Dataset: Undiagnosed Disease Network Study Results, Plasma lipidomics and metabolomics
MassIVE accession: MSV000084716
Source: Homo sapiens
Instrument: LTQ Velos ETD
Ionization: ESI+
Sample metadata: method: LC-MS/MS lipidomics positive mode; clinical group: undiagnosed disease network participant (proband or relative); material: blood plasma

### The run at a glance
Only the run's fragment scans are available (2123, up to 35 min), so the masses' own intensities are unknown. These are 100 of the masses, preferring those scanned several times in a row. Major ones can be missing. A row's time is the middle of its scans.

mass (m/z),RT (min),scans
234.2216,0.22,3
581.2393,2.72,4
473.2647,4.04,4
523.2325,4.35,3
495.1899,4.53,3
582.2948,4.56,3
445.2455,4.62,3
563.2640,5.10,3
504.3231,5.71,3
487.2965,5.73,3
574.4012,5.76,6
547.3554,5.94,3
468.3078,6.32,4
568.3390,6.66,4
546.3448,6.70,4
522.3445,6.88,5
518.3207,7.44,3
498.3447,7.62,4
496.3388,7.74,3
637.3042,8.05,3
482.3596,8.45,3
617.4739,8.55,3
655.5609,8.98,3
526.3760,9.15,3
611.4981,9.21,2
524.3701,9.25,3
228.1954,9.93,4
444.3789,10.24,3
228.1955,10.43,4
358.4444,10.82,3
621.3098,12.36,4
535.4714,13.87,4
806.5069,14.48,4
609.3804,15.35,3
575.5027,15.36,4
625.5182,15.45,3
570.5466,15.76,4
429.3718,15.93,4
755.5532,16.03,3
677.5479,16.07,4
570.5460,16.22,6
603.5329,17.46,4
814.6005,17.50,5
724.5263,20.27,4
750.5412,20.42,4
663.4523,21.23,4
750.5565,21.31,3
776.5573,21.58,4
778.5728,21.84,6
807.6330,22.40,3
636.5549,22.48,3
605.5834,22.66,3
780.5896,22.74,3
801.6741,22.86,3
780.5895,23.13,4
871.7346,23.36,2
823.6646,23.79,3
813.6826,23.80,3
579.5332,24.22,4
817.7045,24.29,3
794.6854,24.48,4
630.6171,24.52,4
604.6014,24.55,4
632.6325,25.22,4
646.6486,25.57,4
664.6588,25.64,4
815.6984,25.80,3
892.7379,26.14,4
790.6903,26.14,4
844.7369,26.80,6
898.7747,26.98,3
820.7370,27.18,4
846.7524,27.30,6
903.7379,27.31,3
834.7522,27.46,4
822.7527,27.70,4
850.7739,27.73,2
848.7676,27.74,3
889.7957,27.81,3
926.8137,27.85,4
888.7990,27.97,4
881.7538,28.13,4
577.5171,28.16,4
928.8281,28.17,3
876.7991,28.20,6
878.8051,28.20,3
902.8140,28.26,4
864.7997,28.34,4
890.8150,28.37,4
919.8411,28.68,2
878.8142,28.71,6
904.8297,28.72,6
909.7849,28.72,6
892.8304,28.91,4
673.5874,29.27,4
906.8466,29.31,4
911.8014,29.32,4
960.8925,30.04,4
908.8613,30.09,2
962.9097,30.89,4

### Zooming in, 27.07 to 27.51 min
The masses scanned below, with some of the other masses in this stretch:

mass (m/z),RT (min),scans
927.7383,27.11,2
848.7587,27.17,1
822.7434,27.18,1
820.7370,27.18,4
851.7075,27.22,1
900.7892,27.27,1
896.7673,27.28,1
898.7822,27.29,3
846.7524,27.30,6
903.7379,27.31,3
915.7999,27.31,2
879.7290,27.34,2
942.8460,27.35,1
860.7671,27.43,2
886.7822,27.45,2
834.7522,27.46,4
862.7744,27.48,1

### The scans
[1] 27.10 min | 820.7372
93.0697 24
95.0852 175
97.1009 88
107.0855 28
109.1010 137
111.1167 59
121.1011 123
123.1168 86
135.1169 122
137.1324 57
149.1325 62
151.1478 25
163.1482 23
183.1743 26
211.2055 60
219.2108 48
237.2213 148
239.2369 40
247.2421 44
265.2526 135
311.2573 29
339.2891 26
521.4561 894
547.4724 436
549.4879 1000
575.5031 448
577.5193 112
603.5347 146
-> triacylglycerol; TG 48:2; C51H94O6; [M+NH4]+.
Annotated peaks: 95.0852: C7H11+ | 97.1009: C7H13+ | 109.1010: C8H13+ | 111.1167: C8H15+ | 121.1011: C9H13+ | 123.1168: C9H15+ | 135.1169: C10H15+ | 137.1324: C10H17+ | 149.1325: C11H17+ | 211.2055: C14H27O+ | 219.2108: C16H27+ | 237.2213: C16H29O+ | 247.2421: C18H31+ | 265.2526: C18H33O+ | 521.4561: C33H61O4+ | 547.4724: C35H63O4+ | 549.4879: C35H65O4+ | 575.5031: C37H67O4+ | 577.5193: C37H69O4+ | 603.5347: C39H71O4+

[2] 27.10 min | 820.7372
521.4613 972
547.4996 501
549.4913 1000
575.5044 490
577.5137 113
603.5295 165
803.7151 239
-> Composition C51H98NO6+; not identified further. This scan alone may not settle the call.

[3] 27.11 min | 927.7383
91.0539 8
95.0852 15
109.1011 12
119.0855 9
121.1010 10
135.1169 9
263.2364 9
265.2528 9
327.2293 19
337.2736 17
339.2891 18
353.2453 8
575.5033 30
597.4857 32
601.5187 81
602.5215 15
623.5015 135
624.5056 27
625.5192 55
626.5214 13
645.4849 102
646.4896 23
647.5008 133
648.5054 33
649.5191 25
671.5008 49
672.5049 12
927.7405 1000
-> Best ion formula, uncertain: C59H100NaO6+.
Annotated peaks: 91.0539: C7H7+ | 95.0852: C7H11+ | 109.1011: C8H13+ | 119.0855: C9H11+ | 121.1010: C9H13+ | 135.1169: C10H15+ | 263.2364: C18H31O+ | 265.2528: C18H33O+ | 327.2293: C20H32NaO2+ | 337.2736: C21H37O3+ | 339.2891: C21H39O3+ | 353.2453: C22H34NaO2+ | 575.5033: C37H67O4+ | 601.5187: C39H69O4+ | 625.5192: C41H69O4+ | 649.5191: C43H69O4+ | 671.5008: C43H68NaO4+ | 927.7405: C59H100NaO6+ (precursor)

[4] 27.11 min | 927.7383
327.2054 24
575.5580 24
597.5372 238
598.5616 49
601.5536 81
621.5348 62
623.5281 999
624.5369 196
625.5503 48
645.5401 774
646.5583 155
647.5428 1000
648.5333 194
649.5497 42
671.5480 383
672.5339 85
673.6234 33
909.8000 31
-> Composition C59H100NaO6+; not identified further. This scan alone may not settle the call.

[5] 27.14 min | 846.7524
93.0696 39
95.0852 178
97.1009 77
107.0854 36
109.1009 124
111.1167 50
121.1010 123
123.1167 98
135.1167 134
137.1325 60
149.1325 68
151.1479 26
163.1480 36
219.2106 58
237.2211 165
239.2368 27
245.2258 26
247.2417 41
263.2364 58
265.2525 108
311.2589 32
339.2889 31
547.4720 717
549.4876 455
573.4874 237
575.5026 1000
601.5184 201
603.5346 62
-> Level 3: TG 50:3 | C53H96O6 | [M+NH4]+.
Annotated peaks: 95.0852: C7H11+ | 97.1009: C7H13+ | 109.1009: C8H13+ | 111.1167: C8H15+ | 121.1010: C9H13+ | 123.1167: C9H15+ | 135.1167: C10H15+ | 137.1325: C10H17+ | 149.1325: C11H17+ | 219.2106: C16H27+ | 237.2211: C16H29O+ | 247.2417: C18H31+ | 263.2364: C18H31O+ | 265.2525: C18H33O+ | 547.4720: C35H63O4+ | 549.4876: C35H65O4+ | 573.4874: C37H65O4+ | 575.5026: C37H67O4+ | 601.5184: C39H69O4+ | 603.5346: C39H71O4+

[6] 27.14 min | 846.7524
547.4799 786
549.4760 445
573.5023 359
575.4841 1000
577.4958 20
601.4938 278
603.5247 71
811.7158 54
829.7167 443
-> Best ion formula, uncertain: C53H100NO6+. This scan alone may not settle the call.

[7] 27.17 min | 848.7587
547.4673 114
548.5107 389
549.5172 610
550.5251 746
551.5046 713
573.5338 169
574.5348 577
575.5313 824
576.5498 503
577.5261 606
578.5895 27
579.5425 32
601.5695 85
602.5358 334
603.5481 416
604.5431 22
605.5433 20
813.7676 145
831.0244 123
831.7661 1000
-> Best ion formula, uncertain: C53H100NO6+. What was isolated is the M+2 isotope of that ion.

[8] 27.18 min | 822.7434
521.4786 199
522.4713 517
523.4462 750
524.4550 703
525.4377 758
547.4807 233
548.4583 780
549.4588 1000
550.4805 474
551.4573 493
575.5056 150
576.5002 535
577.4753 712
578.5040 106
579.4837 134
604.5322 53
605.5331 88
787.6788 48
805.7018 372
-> Best ion formula, uncertain: C51H98NO6+. What was isolated is the M+2 isotope of that ion.

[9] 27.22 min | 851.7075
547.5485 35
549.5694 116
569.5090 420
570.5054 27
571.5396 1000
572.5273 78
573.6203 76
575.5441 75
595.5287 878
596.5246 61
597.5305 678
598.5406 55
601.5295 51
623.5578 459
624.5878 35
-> Best ion formula, uncertain: C53H96NaO6+. This scan alone may not settle the call.

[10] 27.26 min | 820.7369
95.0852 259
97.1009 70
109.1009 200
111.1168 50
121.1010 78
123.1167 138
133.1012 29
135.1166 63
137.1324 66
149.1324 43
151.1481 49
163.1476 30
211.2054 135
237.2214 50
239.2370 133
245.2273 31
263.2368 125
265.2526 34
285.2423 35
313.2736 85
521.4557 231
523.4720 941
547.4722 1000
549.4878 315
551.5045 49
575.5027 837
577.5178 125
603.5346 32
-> Lipid: TG 48:2 (C51H94O6, [M+NH4]+).
Annotated peaks: 95.0852: C7H11+ | 97.1009: C7H13+ | 109.1009: C8H13+ | 111.1168: C8H15+ | 121.1010: C9H13+ | 123.1167: C9H15+ | 135.1166: C10H15+ | 137.1324: C10H17+ | 149.1324: C11H17+ | 151.1481: C11H19+ | 211.2054: C14H27O+ | 237.2214: C16H29O+ | 239.2370: C16H31O+ | 263.2368: C18H31O+ | 313.2736: C19H37O3+ | 521.4557: C33H61O4+ | 523.4720: C33H63O4+ | 547.4722: C35H63O4+ | 549.4878: C35H65O4+ | 551.5045: C35H67O4+ | 575.5027: C37H67O4+ | 577.5178: C37H69O4+

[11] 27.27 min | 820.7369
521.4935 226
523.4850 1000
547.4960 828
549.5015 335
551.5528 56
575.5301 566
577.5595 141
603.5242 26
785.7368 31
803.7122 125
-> Best ion formula, uncertain: C51H98NO6+.

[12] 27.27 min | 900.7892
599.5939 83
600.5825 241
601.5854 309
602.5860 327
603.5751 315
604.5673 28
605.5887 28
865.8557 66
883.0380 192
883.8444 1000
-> Best ion formula, uncertain: C57H104NO6+. What was isolated is the M+2 isotope of that ion.

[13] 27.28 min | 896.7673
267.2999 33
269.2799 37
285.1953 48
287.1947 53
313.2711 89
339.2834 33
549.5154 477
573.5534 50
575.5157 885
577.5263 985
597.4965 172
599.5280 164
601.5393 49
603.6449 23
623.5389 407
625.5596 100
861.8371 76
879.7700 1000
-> Composition C57H102NO6+; not identified further.

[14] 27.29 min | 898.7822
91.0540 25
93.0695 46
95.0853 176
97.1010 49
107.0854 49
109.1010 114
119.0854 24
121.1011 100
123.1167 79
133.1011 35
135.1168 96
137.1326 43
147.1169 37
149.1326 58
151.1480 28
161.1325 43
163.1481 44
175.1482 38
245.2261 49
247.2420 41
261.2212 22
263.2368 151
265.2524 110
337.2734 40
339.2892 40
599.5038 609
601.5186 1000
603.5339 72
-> Level 3: TG 54:5 | C57H100O6 | [M+NH4]+.
Annotated peaks: 93.0695: C7H9+ | 95.0853: C7H11+ | 97.1010: C7H13+ | 107.0854: C8H11+ | 109.1010: C8H13+ | 121.1011: C9H13+ | 123.1167: C9H15+ | 135.1168: C10H15+ | 137.1326: C10H17+ | 149.1326: C11H17+ | 161.1325: C12H17+ | 163.1481: C12H19+ | 245.2261: C18H29+ | 247.2420: C18H31+ | 263.2368: C18H31O+ | 265.2524: C18H33O+ | 599.5038: C39H67O4+ | 601.5186: C39H69O4+ | 603.5339: C39H71O4+

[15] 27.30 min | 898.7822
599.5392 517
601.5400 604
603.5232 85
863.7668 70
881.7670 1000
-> Best ion formula, uncertain: C57H104NO6+.
Annotated peaks: 599.5392: C40H71O3+ | 601.5400: C36H73O6+

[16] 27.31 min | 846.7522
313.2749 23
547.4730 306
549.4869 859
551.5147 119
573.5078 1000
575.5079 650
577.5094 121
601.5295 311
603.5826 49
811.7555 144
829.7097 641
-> Composition C53H100NO6+; not identified further. Class: Glycerolipids.
Annotated peaks: 547.4730: C35H63O4+ | 549.4869: C35H65O4+ | 573.5078: C34H69O6+

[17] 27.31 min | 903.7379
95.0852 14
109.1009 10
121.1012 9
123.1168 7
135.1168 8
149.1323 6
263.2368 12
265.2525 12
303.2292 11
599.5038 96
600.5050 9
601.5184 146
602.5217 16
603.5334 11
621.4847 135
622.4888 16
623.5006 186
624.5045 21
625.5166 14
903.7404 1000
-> Comes out with scan 14, and together they fit one molecule, C57H100O6, as [M+NH4]+ there and [M+Na]+ here. So this ion is probably C57H100NaO6+.
Annotated peaks: 95.0852: C7H11+ | 109.1009: C8H13+ | 121.1012: C9H13+ | 135.1168: C10H15+ | 263.2368: C18H31O+ | 265.2525: C18H33O+ | 303.2292: C18H32NaO2+ | 599.5038: C39H67O4+ | 621.4847: C39H66NaO4+ | 903.7404: C57H100NaO6+ (precursor)

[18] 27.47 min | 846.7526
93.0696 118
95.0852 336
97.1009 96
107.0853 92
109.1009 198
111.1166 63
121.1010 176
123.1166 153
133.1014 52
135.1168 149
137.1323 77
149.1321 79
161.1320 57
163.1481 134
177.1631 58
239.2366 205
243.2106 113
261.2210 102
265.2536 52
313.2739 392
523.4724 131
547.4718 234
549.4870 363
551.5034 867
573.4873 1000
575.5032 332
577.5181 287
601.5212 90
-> [M+NH4]+ of TG 50:3, C53H96O6 (rule-based lipid annotation).
Annotated peaks: 93.0696: C7H9+ | 95.0852: C7H11+ | 97.1009: C7H13+ | 107.0853: C8H11+ | 109.1009: C8H13+ | 111.1166: C8H15+ | 121.1010: C9H13+ | 123.1166: C9H15+ | 133.1014: C10H13+ | 135.1168: C10H15+ | 137.1323: C10H17+ | 149.1321: C11H17+ | 161.1320: C12H17+ | 163.1481: C12H19+ | 177.1631: C13H21+ | 239.2366: C16H31O+ | 243.2106: C18H27+ | 261.2210: C18H29O+ | 313.2739: C19H37O3+ | 523.4724: C33H63O4+ | 547.4718: C35H63O4+ | 549.4870: C35H65O4+ | 551.5034: C35H67O4+ | 573.4873: C37H65O4+ | 575.5032: C37H67O4+ | 577.5181: C37H69O4+

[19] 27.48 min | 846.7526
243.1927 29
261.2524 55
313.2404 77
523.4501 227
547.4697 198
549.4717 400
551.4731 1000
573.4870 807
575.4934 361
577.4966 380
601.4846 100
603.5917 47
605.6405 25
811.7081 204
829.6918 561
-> Composition C53H100NO6+; not identified further. This scan alone may not settle the call. Much of the strong signal is not assigned to this ion.

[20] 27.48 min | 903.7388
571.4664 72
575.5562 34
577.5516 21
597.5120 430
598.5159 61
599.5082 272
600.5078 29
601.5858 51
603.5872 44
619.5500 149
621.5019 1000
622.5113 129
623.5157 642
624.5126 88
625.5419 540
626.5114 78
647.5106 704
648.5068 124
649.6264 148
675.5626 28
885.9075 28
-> Appears at about the same time as scan 14, and together they fit one molecule, C57H100O6, as [M+NH4]+ there and [M+Na]+ here. So this ion is probably C57H100NaO6+.

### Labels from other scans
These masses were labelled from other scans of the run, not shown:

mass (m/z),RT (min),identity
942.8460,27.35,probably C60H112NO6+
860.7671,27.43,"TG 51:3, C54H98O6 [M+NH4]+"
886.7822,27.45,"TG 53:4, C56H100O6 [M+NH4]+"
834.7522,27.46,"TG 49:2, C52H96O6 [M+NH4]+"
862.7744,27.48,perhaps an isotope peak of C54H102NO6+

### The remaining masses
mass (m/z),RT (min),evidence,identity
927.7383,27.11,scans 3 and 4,tentatively C59H100NaO6+
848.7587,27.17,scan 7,perhaps an isotope peak of C53H100NO6+
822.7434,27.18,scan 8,perhaps an isotope peak of C51H98NO6+
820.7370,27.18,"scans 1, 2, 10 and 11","TG 48:2, C51H94O6 [M+NH4]+"
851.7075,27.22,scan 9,tentatively C53H96NaO6+
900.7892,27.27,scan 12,perhaps an isotope peak of C57H104NO6+
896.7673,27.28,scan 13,probably C57H102NO6+
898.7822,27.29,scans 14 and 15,"TG 54:5, C57H100O6 [M+NH4]+"
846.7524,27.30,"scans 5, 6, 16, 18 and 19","TG 50:3, C53H96O6 [M+NH4]+"
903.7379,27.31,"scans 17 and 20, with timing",probably [M+Na]+ of the molecule that gives 898.7822 (TG 54:5)
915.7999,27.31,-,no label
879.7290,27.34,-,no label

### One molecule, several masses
- At 27.29 min, 2 masses probably come from one molecule, TG 54:5 (C57H100O6): 898.7822 [M+NH4]+ and 903.7379 [M+Na]+.